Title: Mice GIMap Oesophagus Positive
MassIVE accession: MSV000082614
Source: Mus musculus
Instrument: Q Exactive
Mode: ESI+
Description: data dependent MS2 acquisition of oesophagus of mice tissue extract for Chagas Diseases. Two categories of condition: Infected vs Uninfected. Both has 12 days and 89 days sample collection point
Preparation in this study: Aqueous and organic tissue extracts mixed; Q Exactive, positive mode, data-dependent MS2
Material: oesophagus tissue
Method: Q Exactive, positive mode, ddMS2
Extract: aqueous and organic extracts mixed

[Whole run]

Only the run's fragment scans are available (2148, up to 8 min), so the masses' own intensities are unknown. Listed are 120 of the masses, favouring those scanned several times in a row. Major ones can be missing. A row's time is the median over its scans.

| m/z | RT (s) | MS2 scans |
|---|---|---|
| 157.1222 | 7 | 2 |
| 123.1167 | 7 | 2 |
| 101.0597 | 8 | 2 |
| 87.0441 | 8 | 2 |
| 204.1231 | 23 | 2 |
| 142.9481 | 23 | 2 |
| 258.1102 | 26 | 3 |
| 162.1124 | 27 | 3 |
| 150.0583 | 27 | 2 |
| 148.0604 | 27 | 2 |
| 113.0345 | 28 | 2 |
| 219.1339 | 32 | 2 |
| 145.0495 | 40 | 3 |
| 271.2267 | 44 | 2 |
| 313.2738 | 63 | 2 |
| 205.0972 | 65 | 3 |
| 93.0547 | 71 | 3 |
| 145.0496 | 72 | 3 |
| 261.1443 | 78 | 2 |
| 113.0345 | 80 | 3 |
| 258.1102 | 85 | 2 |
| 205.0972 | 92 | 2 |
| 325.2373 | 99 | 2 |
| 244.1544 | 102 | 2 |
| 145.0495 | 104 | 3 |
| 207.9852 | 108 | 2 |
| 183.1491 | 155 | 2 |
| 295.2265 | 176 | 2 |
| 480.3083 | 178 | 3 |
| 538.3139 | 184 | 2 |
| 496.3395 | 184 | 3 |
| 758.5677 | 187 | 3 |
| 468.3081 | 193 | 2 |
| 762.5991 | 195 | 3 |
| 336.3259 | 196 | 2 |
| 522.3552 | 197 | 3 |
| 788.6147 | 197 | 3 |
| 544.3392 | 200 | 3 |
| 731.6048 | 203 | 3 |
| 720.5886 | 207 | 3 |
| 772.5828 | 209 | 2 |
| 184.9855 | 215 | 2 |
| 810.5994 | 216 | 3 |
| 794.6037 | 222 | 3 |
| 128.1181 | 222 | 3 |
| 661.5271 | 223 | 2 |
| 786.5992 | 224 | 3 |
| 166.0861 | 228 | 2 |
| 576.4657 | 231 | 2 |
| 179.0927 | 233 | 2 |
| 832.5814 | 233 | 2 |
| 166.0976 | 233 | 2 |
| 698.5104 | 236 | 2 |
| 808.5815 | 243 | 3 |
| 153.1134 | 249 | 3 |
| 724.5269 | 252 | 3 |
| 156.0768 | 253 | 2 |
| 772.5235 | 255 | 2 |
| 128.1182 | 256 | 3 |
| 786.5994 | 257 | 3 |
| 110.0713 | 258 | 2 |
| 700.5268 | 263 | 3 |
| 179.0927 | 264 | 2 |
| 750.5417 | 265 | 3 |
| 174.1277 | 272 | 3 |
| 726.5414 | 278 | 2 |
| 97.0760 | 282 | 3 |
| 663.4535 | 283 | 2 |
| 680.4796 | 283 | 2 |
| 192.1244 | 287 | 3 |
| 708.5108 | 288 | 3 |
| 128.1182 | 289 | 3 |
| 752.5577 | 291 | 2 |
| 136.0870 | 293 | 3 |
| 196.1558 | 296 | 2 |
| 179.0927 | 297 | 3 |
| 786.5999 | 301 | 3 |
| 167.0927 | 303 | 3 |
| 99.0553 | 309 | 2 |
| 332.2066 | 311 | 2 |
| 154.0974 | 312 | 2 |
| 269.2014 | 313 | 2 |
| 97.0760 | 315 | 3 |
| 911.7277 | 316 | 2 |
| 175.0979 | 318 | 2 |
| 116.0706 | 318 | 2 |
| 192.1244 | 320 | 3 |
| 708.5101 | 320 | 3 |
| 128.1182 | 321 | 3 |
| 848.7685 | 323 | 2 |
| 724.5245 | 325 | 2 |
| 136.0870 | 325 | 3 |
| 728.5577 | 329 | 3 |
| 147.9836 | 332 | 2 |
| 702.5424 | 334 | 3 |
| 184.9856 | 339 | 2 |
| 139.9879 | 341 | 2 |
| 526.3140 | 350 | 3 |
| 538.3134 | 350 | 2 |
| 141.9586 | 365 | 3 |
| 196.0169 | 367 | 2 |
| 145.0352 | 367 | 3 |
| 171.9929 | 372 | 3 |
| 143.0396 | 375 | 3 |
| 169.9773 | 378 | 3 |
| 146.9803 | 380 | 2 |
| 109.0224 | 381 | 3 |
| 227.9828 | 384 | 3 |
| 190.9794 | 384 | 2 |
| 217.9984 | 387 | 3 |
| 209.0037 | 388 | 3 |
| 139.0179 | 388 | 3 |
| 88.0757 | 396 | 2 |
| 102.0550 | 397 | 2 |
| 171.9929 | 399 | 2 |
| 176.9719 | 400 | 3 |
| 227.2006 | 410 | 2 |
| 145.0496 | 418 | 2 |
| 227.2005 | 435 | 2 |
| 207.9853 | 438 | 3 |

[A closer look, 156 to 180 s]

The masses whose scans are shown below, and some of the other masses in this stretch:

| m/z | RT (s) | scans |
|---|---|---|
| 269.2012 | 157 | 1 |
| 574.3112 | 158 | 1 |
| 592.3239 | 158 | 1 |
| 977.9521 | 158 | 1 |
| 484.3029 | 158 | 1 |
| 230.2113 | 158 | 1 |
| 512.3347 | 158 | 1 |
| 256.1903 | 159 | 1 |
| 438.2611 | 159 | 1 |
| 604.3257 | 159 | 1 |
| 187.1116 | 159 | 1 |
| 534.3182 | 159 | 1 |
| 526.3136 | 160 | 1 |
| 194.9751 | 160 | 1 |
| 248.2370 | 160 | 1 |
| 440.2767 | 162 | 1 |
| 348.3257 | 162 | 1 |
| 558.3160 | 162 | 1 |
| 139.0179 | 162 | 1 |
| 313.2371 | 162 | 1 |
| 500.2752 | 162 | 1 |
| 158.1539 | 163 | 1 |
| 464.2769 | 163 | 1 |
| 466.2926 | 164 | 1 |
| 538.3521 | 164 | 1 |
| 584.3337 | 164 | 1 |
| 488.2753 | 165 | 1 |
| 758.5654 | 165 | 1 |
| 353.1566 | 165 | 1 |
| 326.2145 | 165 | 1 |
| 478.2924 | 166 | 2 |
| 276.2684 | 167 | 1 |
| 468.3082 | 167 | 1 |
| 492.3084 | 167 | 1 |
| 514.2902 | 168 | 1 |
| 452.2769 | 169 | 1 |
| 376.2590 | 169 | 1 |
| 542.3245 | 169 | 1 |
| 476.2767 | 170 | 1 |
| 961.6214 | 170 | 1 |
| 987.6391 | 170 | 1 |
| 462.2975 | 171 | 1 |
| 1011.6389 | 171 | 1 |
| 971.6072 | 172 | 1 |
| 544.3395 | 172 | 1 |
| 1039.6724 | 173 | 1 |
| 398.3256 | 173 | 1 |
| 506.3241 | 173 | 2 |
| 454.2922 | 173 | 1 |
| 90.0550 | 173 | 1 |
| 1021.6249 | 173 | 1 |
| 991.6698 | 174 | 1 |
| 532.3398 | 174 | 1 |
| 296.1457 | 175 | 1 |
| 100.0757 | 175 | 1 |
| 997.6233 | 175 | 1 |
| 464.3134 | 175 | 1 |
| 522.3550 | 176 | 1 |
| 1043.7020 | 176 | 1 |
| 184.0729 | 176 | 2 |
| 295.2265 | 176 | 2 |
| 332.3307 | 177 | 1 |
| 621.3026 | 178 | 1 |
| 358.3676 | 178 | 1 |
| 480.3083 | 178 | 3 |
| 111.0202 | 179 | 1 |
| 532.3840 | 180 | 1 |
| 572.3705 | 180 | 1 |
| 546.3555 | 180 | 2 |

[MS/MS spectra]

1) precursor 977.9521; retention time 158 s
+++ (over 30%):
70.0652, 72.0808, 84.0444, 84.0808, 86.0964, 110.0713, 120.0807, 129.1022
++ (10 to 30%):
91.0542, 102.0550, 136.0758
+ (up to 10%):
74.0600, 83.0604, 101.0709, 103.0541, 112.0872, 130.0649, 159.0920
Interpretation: Small ions: 159.0920 C10H11N2+, 136.0758 C8H10NO+, 130.0649 C9H8N+, 129.1022 C6H13N2O+, 120.0807 C8H10N+, 112.0872 C5H10N3+, 110.0713 C5H8N3+, 103.0541 C8H7+, 102.0550 C4H8NO2+, 101.0709 C4H9N2O+, 91.0542 C7H7+, 86.0964 C5H12N+, 84.0808 C5H10N+, 84.0444 C4H6NO+, 83.0604 C4H7N2+, 74.0600 C3H8NO+, 72.0808 C4H10N+, 70.0652 C4H8N+. Commonly read as 136.0758 (tyrosine immonium), 120.0807 (phenylalanine immonium), 110.0713 (histidine immonium), though other structures fit.

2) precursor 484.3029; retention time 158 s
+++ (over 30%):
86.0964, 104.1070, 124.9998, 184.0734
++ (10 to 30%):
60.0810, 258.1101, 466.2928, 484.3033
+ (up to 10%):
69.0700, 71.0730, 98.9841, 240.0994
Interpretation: Tentatively the lipid LPC 14:0;O (C22H46NO8P, [M+H]+). Estimated probability 0.92.
Assigned peaks: 60.0810 C3H10N+ | 86.0964 C5H12N+ | 104.1070 C5H14NO+ | 124.9998 C2H6O4P+ | 184.0734 C5H15NO4P+ | 258.1101 C8H21NO6P+ | 466.2928 C22H45NO7P+ | 484.3033 precursor

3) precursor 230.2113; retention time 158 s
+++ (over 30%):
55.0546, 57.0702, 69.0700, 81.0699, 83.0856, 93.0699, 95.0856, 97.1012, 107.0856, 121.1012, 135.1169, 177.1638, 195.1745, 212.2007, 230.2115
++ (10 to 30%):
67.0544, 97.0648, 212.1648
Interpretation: Ion formula C13H28NO2+; adduct and structure open. Estimated probability 0.99. Class: Fatty Acyls.
Assigned peaks: 55.0546 C4H7+ | 57.0702 C4H9+ | 67.0544 C5H7+ | 69.0700 C5H9+ | 81.0699 C6H9+ | 83.0856 C6H11+ | 93.0699 C7H9+ | 95.0856 C7H11+ | 97.0648 C6H9O+ | 97.1012 C7H13+ | 107.0856 C8H11+ | 121.1012 C9H13+ | 135.1169 C10H15+ | 177.1638 C13H21+ | 195.1745 C13H23O+ | 212.2007 C13H26NO+ | 230.2115 precursor

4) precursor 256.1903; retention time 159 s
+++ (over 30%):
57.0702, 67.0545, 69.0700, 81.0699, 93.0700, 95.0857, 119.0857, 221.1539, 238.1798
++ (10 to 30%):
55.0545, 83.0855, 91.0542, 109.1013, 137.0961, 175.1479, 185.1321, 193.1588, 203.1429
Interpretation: Ion formula C14H26NO3+; adduct and structure open. Estimated probability 1.00.
Assigned peaks: 55.0545 C4H7+ | 57.0702 C4H9+ | 67.0545 C5H7+ | 69.0700 C5H9+ | 81.0699 C6H9+ | 83.0855 C6H11+ | 91.0542 C7H7+ | 93.0700 C7H9+ | 95.0857 C7H11+ | 109.1013 C8H13+ | 119.0857 C9H11+ | 137.0961 C9H13O+ | 175.1479 C13H19+ | 185.1321 C14H17+ | 193.1588 C13H21O+ | 203.1429 C14H19O+ | 221.1539 C14H21O2+ | 238.1798 C14H24NO2+

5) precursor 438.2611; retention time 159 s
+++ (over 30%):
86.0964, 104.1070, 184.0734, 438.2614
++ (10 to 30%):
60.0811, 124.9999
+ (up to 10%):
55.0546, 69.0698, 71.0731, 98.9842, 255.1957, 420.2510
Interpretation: Fragments are those of a lysophosphatidylcholine. Mass fits LPC 12:1, C20H40NO7P, as [M+H]+.
Assigned peaks: 60.0811 C3H10N+ | 86.0964 C5H12N+ | 104.1070 C5H14NO+ | 124.9999 C2H6O4P+ | 184.0734 C5H15NO4P+ | 420.2510 C20H39NO6P+ | 438.2614 precursor

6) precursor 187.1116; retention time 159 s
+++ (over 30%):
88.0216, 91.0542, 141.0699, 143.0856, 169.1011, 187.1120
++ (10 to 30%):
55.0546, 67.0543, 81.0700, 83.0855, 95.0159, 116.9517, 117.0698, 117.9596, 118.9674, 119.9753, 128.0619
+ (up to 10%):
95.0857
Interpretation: Ion formula C13H15O+; adduct and structure open. Estimated probability 0.95.
Assigned peaks: 55.0546 C4H7+ | 67.0543 C5H7+ | 81.0700 C6H9+ | 83.0855 C6H11+ | 91.0542 C7H7+ | 95.0857 C7H11+ | 117.0698 C9H9+ | 128.0619 C10H8+• | 141.0699 C11H9+ | 143.0856 C11H11+ | 169.1011 C13H13+ | 187.1120 precursor

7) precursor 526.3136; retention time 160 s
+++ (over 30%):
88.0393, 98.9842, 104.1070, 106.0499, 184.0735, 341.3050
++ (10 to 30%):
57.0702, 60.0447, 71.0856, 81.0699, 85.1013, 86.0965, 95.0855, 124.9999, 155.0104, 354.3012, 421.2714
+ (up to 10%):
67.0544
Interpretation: Tentatively the lipid LPS 18:0 (C24H48NO9P, [M+H]+). Estimated probability 0.91.
Assigned peaks: 57.0702 C4H9+ | 60.0447 C2H6NO+ | 67.0544 C5H7+ | 71.0856 C5H11+ | 81.0699 C6H9+ | 85.1013 C6H13+ | 86.0965 C5H12N+ | 88.0393 C3H6NO2+ | 95.0855 C7H11+ | 98.9842 H4O4P+ | 104.1070 C5H14NO+ | 106.0499 C3H8NO3+ | 124.9999 C2H6O4P+ | 155.0104 C3H8O5P+ | 184.0735 C5H15NO4P+ | 341.3050 C21H41O3+ | 354.3012 C21H40NO3+ | 421.2714 C21H42O6P+

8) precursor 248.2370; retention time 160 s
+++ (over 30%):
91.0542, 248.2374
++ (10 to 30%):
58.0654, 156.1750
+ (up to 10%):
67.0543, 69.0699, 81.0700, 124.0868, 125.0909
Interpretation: Ion formula C17H30N+; adduct and structure open. Estimated probability 1.00. Class: Benzene and substituted derivatives.
Assigned peaks: 58.0654 C3H8N+ | 81.0700 C6H9+ | 91.0542 C7H7+ | 156.1750 C10H22N+ | 248.2374 precursor

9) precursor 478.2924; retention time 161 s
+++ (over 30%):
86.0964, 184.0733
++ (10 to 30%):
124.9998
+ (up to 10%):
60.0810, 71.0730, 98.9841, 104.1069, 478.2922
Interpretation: Level 3: LPC 15:2 | C23H44NO7P | [M+H]+.
Assigned peaks: 60.0810 C3H10N+ | 86.0964 C5H12N+ | 104.1069 C5H14NO+ | 124.9998 C2H6O4P+ | 184.0733 C5H15NO4P+ | 478.2922 precursor

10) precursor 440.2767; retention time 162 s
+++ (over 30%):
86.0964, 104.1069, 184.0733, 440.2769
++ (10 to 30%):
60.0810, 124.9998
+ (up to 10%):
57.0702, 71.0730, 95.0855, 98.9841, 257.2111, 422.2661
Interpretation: Fragments are those of a lysophosphatidylcholine. Mass fits LPC 12:0, C20H42NO7P, as [M+H]+.
Assigned peaks: 60.0810 C3H10N+ | 86.0964 C5H12N+ | 104.1069 C5H14NO+ | 124.9998 C2H6O4P+ | 184.0733 C5H15NO4P+ | 422.2661 C20H41NO6P+ | 440.2769 precursor

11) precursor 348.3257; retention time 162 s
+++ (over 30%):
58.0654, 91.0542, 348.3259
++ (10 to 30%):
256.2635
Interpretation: Ion formula C23H42NO+; adduct and structure open. Estimated probability 1.00. Class: Benzene and substituted derivatives.
Assigned peaks: 58.0654 C3H8N+ | 91.0542 C7H7+ | 256.2635 C16H34NO+ | 348.3259 precursor

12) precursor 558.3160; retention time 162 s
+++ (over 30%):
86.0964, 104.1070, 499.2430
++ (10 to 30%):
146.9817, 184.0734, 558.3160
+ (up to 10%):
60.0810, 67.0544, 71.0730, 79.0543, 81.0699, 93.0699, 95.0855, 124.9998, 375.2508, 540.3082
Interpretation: Ion C26H50NNaO8P+, likely [M+Na]+ of C26H50NO8P; structure open. Estimated probability 0.95. Class: Glycerophospholipids.
Assigned peaks: 60.0810 C3H10N+ | 67.0544 C5H7+ | 81.0699 C6H9+ | 86.0964 C5H12N+ | 104.1070 C5H14NO+ | 146.9817 C2H5NaO4P+ | 375.2508 C21H36NaO4+ | 499.2430 C23H41NaO8P+ | 558.3160 precursor

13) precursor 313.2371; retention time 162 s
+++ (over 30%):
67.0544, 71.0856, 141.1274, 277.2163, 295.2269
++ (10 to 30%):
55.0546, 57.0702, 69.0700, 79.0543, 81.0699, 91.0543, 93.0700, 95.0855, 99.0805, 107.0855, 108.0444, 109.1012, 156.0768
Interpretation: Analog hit: FA 18:1;O2 | [M+H-H2O]+ | delta +15.9949 | +O. Ion formula C18H33O4+. The scaffold is a hypothesis.
Assigned peaks: 55.0546 C4H7+ | 57.0702 C4H9+ | 67.0544 C5H7+ | 69.0700 C5H9+ | 71.0856 C5H11+ | 79.0543 C6H7+ | 81.0699 C6H9+ | 91.0543 C7H7+ | 93.0700 C7H9+ | 95.0855 C7H11+ | 99.0805 C6H11O+ | 107.0855 C8H11+ | 109.1012 C8H13+ | 277.2163 C18H29O2+ | 295.2269 C18H31O3+

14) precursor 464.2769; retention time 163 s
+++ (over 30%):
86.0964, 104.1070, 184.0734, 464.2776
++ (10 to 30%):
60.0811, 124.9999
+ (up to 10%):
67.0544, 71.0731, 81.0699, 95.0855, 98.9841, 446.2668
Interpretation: LPC 14:2, C22H42NO7P, [M+H]+; lysophosphatidylcholine by its class-specific fragments.
Assigned peaks: 60.0811 C3H10N+ | 81.0699 C6H9+ | 86.0964 C5H12N+ | 104.1070 C5H14NO+ | 124.9999 C2H6O4P+ | 184.0734 C5H15NO4P+ | 446.2668 C22H41NO6P+ | 464.2776 precursor

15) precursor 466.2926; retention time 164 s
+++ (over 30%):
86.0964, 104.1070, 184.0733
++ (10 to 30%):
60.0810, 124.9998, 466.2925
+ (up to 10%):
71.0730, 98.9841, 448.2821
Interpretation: Level 3: LPC 14:1 | C22H44NO7P | [M+H]+.
Assigned peaks: 60.0810 C3H10N+ | 86.0964 C5H12N+ | 104.1070 C5H14NO+ | 124.9998 C2H6O4P+ | 184.0733 C5H15NO4P+ | 466.2925 precursor

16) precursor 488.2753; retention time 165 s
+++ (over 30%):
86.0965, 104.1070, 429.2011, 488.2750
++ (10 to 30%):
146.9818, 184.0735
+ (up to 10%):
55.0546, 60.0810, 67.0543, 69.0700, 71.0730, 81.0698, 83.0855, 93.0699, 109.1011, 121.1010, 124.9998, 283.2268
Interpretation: Elutes with scan 15, and the two masses fit one molecule, C22H44NO7P, as [M+H]+ there and [M+Na]+ here. That would make the ion C22H44NNaO7P+.
Assigned peaks: 60.0810 C3H10N+ | 69.0700 C5H9+ | 86.0965 C5H12N+ | 104.1070 C5H14NO+ | 146.9818 C2H5NaO4P+ | 283.2268 C17H31O3+ | 429.2011 C19H35NaO7P+ | 488.2750 precursor

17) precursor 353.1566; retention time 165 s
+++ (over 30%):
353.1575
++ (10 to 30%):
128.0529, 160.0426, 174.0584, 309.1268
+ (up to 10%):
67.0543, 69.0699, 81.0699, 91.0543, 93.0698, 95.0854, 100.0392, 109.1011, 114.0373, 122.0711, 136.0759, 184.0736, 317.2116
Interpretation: Ion formula probably C16H26NaO7+. This ion alone may not settle the call.

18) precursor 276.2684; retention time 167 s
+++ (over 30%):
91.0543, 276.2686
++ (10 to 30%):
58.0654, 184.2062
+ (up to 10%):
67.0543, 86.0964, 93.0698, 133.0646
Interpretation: Ion formula C19H34N+; adduct and structure open. Estimated probability 1.00. Class: Benzene and substituted derivatives.
Assigned peaks: 58.0654 C3H8N+ | 91.0543 C7H7+ | 184.2062 C12H26N+ | 276.2686 precursor

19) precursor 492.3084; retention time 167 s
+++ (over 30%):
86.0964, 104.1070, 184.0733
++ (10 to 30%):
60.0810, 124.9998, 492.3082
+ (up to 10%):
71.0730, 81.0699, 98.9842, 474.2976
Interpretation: Fragments are those of a lysophosphatidylcholine. Mass fits LPC 16:2, C24H46NO7P, as [M+H]+.
Assigned peaks: 60.0810 C3H10N+ | 86.0964 C5H12N+ | 104.1070 C5H14NO+ | 124.9998 C2H6O4P+ | 184.0733 C5H15NO4P+ | 492.3082 precursor

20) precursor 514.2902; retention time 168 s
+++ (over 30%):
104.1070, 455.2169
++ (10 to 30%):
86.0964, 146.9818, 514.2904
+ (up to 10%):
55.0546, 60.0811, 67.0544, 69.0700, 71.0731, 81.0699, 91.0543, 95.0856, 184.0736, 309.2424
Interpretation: Elutes with scan 19, and together they fit one molecule, C24H46NO7P, as [M+H]+ there and [M+Na]+ here. [M+Na]+ of LPC 16:2, C24H46NO7P. Estimated probability 0.96.
Assigned peaks: 60.0811 C3H10N+ | 67.0544 C5H7+ | 81.0699 C6H9+ | 86.0964 C5H12N+ | 95.0856 C7H11+ | 104.1070 C5H14NO+ | 146.9818 C2H5NaO4P+ | 309.2424 C19H33O3+ | 455.2169 C21H37NaO7P+ | 514.2904 precursor

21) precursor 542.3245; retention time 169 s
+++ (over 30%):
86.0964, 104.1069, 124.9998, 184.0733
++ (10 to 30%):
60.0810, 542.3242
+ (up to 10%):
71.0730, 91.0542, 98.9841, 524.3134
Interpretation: Fragments are those of a lysophosphatidylcholine. Mass fits LPC 20:5, C28H48NO7P, as [M+H]+.
Assigned peaks: 60.0810 C3H10N+ | 86.0964 C5H12N+ | 98.9841 H4O4P+ | 104.1069 C5H14NO+ | 124.9998 C2H6O4P+ | 184.0733 C5H15NO4P+ | 524.3134 C28H47NO6P+ | 542.3242 precursor

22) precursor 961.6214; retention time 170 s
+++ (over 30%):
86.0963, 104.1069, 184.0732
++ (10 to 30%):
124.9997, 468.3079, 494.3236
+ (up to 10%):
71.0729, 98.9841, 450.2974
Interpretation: Small ions: 104.1069 C5H14NO+, 86.0963 C5H12N+. Commonly read as 104.1069 (choline), though other structures fit.

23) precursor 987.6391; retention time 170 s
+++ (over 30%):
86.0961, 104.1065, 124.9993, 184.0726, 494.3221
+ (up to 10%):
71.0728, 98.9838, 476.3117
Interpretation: Ion formula probably C48H97N2O14P2+. Estimated probability 0.88. Class: Glycerophospholipids.
Assigned peaks: 86.0961 C5H12N+ | 98.9838 H4O4P+ | 104.1065 C5H14NO+ | 124.9993 C2H6O4P+ | 184.0726 C5H15NO4P+

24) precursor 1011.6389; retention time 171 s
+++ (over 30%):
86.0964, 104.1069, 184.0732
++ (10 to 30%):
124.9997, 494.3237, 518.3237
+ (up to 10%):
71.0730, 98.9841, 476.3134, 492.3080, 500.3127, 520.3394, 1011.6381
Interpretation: Tentatively the lipid LPC 17:2 (C25H48NO7P, [2M+H]+). This ion alone may not settle the call. Estimated probability 0.87.
Assigned peaks: 86.0964 C5H12N+ | 98.9841 H4O4P+ | 104.1069 C5H14NO+ | 124.9997 C2H6O4P+ | 184.0732 C5H15NO4P+ | 494.3237 C24H49NO7P+ | 518.3237 C26H49NO7P+ | 1011.6381 precursor

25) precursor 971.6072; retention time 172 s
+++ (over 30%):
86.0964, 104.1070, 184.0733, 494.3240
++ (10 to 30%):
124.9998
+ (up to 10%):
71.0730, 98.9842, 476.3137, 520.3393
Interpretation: Small ions: 104.1070 C5H14NO+, 86.0964 C5H12N+. Commonly read as 104.1070 (choline), though other structures fit.

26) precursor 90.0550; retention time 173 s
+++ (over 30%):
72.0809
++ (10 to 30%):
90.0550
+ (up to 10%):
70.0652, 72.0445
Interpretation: Ion formula C3H8NO2+; adduct and structure open. Some main peaks are unassigned, so the spectrum may be mixed.

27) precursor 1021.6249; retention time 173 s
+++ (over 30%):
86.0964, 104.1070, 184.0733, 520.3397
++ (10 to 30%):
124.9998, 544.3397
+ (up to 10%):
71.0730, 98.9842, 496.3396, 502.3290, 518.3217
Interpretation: Small ions: 104.1070 C5H14NO+, 86.0964 C5H12N+. Commonly read as 104.1070 (choline), though other structures fit.

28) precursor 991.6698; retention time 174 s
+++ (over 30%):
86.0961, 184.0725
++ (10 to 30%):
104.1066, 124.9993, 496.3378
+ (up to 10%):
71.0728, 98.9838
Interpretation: Ion formula probably C48H101N2O14P2+. Estimated probability 0.73.
Assigned peaks: 86.0961 C5H12N+ | 98.9838 H4O4P+ | 104.1066 C5H14NO+ | 124.9993 C2H6O4P+ | 184.0725 C5H15NO4P+

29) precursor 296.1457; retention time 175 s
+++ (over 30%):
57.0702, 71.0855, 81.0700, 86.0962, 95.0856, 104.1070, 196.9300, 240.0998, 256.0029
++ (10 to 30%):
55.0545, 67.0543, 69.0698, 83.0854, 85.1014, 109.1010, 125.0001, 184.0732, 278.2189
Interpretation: Small ions: 109.1010 C8H13+, 104.1070 C5H14NO+, 95.0856 C7H11+, 86.0962 C5H12N+, 85.1014 C6H13+, 83.0854 C6H11+, 81.0700 C6H9+, 71.0855 C5H11+, 69.0698 C5H9+, 67.0543 C5H7+, 57.0702 C4H9+, 55.0545 C4H7+. Commonly read as 104.1070 (choline), though other structures fit.

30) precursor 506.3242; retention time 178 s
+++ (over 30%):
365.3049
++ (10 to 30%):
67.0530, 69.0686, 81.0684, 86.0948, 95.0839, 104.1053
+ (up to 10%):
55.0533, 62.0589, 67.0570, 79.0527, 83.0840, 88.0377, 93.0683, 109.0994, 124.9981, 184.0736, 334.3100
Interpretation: Elutes with scan 24, and the two masses fit one molecule, C25H48NO7P, as [2M+H]+ there and [M+H]+ here. That would make the ion C25H49NO7P+.
Assigned peaks: 55.0533 C4H7+ | 184.0736 C5H15NO4P+ | 334.3100 C22H40NO+ | 365.3049 C23H41O3+

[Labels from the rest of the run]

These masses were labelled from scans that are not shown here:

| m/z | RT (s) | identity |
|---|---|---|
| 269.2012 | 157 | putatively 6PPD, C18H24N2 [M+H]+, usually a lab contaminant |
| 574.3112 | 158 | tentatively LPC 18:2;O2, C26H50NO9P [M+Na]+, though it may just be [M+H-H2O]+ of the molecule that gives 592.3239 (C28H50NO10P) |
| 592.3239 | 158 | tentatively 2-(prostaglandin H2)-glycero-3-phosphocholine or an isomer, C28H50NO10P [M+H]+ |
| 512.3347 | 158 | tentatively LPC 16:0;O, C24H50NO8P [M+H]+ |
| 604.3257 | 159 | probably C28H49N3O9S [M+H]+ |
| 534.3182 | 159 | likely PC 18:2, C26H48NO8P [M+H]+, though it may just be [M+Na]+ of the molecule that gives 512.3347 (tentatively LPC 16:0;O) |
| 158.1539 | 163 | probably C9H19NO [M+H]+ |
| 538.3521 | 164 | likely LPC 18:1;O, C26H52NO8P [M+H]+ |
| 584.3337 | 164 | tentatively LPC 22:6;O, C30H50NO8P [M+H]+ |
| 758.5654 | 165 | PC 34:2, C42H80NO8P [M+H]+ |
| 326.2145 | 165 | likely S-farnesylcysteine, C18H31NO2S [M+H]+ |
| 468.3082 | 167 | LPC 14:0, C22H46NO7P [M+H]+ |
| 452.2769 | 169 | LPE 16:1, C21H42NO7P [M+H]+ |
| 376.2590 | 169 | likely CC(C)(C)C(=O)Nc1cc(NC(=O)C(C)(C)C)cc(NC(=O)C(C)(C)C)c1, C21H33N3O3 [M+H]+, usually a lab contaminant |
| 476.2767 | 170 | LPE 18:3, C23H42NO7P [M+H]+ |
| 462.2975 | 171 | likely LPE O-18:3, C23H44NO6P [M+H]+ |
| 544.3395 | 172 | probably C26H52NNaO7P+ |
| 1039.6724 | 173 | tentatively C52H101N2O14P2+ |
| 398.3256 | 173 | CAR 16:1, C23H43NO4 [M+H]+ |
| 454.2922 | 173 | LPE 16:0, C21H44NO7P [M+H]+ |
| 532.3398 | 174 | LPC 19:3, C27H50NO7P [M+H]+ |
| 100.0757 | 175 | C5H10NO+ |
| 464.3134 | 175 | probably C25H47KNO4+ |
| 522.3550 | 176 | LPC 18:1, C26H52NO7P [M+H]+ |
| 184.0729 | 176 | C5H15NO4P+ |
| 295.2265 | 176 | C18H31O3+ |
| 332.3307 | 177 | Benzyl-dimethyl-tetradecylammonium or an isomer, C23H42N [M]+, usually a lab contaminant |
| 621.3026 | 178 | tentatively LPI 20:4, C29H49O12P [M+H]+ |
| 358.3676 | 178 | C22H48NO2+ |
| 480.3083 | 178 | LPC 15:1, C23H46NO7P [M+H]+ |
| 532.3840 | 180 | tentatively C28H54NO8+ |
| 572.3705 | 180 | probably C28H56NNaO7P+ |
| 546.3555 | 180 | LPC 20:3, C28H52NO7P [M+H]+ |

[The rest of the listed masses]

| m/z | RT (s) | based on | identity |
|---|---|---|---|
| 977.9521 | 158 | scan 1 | unlabelled |
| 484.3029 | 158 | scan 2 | tentatively LPC 14:0;O, C22H46NO8P [M+H]+ |
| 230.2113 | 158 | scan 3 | C13H28NO2+ |
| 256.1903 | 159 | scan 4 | C14H26NO3+ |
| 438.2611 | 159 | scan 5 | LPC 12:1, C20H40NO7P [M+H]+ |
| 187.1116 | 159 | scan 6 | C13H15O+ |
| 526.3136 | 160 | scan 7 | tentatively LPS 18:0, C24H48NO9P [M+H]+ |
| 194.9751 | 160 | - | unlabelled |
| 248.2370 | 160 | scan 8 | C17H30N+ |
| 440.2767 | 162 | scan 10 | LPC 12:0, C20H42NO7P [M+H]+ |
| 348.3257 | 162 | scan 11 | C23H42NO+ |
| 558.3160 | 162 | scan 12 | probably C26H50NO8P [M+Na]+ |
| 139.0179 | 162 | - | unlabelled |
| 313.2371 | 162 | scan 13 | C18H33O4+ |
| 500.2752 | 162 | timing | probably [M+Na]+ of the molecule that gives 478.2924 (LPC 15:2) |
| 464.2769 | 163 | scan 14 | LPC 14:2, C22H42NO7P [M+H]+ |
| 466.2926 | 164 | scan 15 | LPC 14:1, C22H44NO7P [M+H]+ |
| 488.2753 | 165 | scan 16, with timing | probably [M+Na]+ of the molecule that gives 466.2926 (LPC 14:1) |
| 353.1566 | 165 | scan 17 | tentatively C16H26NaO7+ |
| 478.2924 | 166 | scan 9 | LPC 15:2, C23H44NO7P [M+H]+ |
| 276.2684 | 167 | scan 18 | C19H34N+ |
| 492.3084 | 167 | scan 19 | LPC 16:2, C24H46NO7P [M+H]+ |
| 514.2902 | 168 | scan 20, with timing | probably [M+Na]+ of the molecule that gives 492.3084 (LPC 16:2) |
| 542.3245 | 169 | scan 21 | LPC 20:5, C28H48NO7P [M+H]+ |
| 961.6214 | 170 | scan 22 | unlabelled |
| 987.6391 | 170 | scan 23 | tentatively C48H97N2O14P2+ |
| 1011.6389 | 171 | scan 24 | tentatively LPC 17:2, C25H48NO7P [2M+H]+ |
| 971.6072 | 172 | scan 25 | unlabelled |
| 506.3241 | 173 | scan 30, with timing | probably [M+H]+ of the molecule that gives 1011.6389 (tentatively LPC 17:2) |
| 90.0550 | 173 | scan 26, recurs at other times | probably C3H8NO2+ (the spectrum may be mixed) (perhaps background, or a peak's tail) |
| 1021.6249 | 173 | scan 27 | unlabelled |
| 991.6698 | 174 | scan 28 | tentatively C48H101N2O14P2+ |
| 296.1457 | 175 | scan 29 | unlabelled |
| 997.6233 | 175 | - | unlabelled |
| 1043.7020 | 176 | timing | probably [2M+H]+ of the molecule that gives 522.3550 (LPC 18:1) |
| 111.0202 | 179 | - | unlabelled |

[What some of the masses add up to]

- At 164 s, 2 masses probably come from one molecule, LPC 14:1 (C22H44NO7P): 466.2926 [M+H]+ and 488.2753 [M+Na]+.
- At 166 s, 2 masses probably come from one molecule, LPC 15:2 (C23H44NO7P): 478.2924 [M+H]+ and 500.2752 [M+Na]+.
- At 167 s, 2 masses probably come from one molecule, LPC 16:2 (C24H46NO7P): 492.3084 [M+H]+ and 514.2902 [M+Na]+.
- At 171 s, 2 masses probably come from one molecule, tentatively LPC 17:2 (C25H48NO7P): 1011.6389 [2M+H]+ and 506.3241 [M+H]+.
- At 176 s, 2 masses probably come from one molecule, LPC 18:1 (C26H52NO7P): 522.3550 [M+H]+ and 1043.7020 [2M+H]+.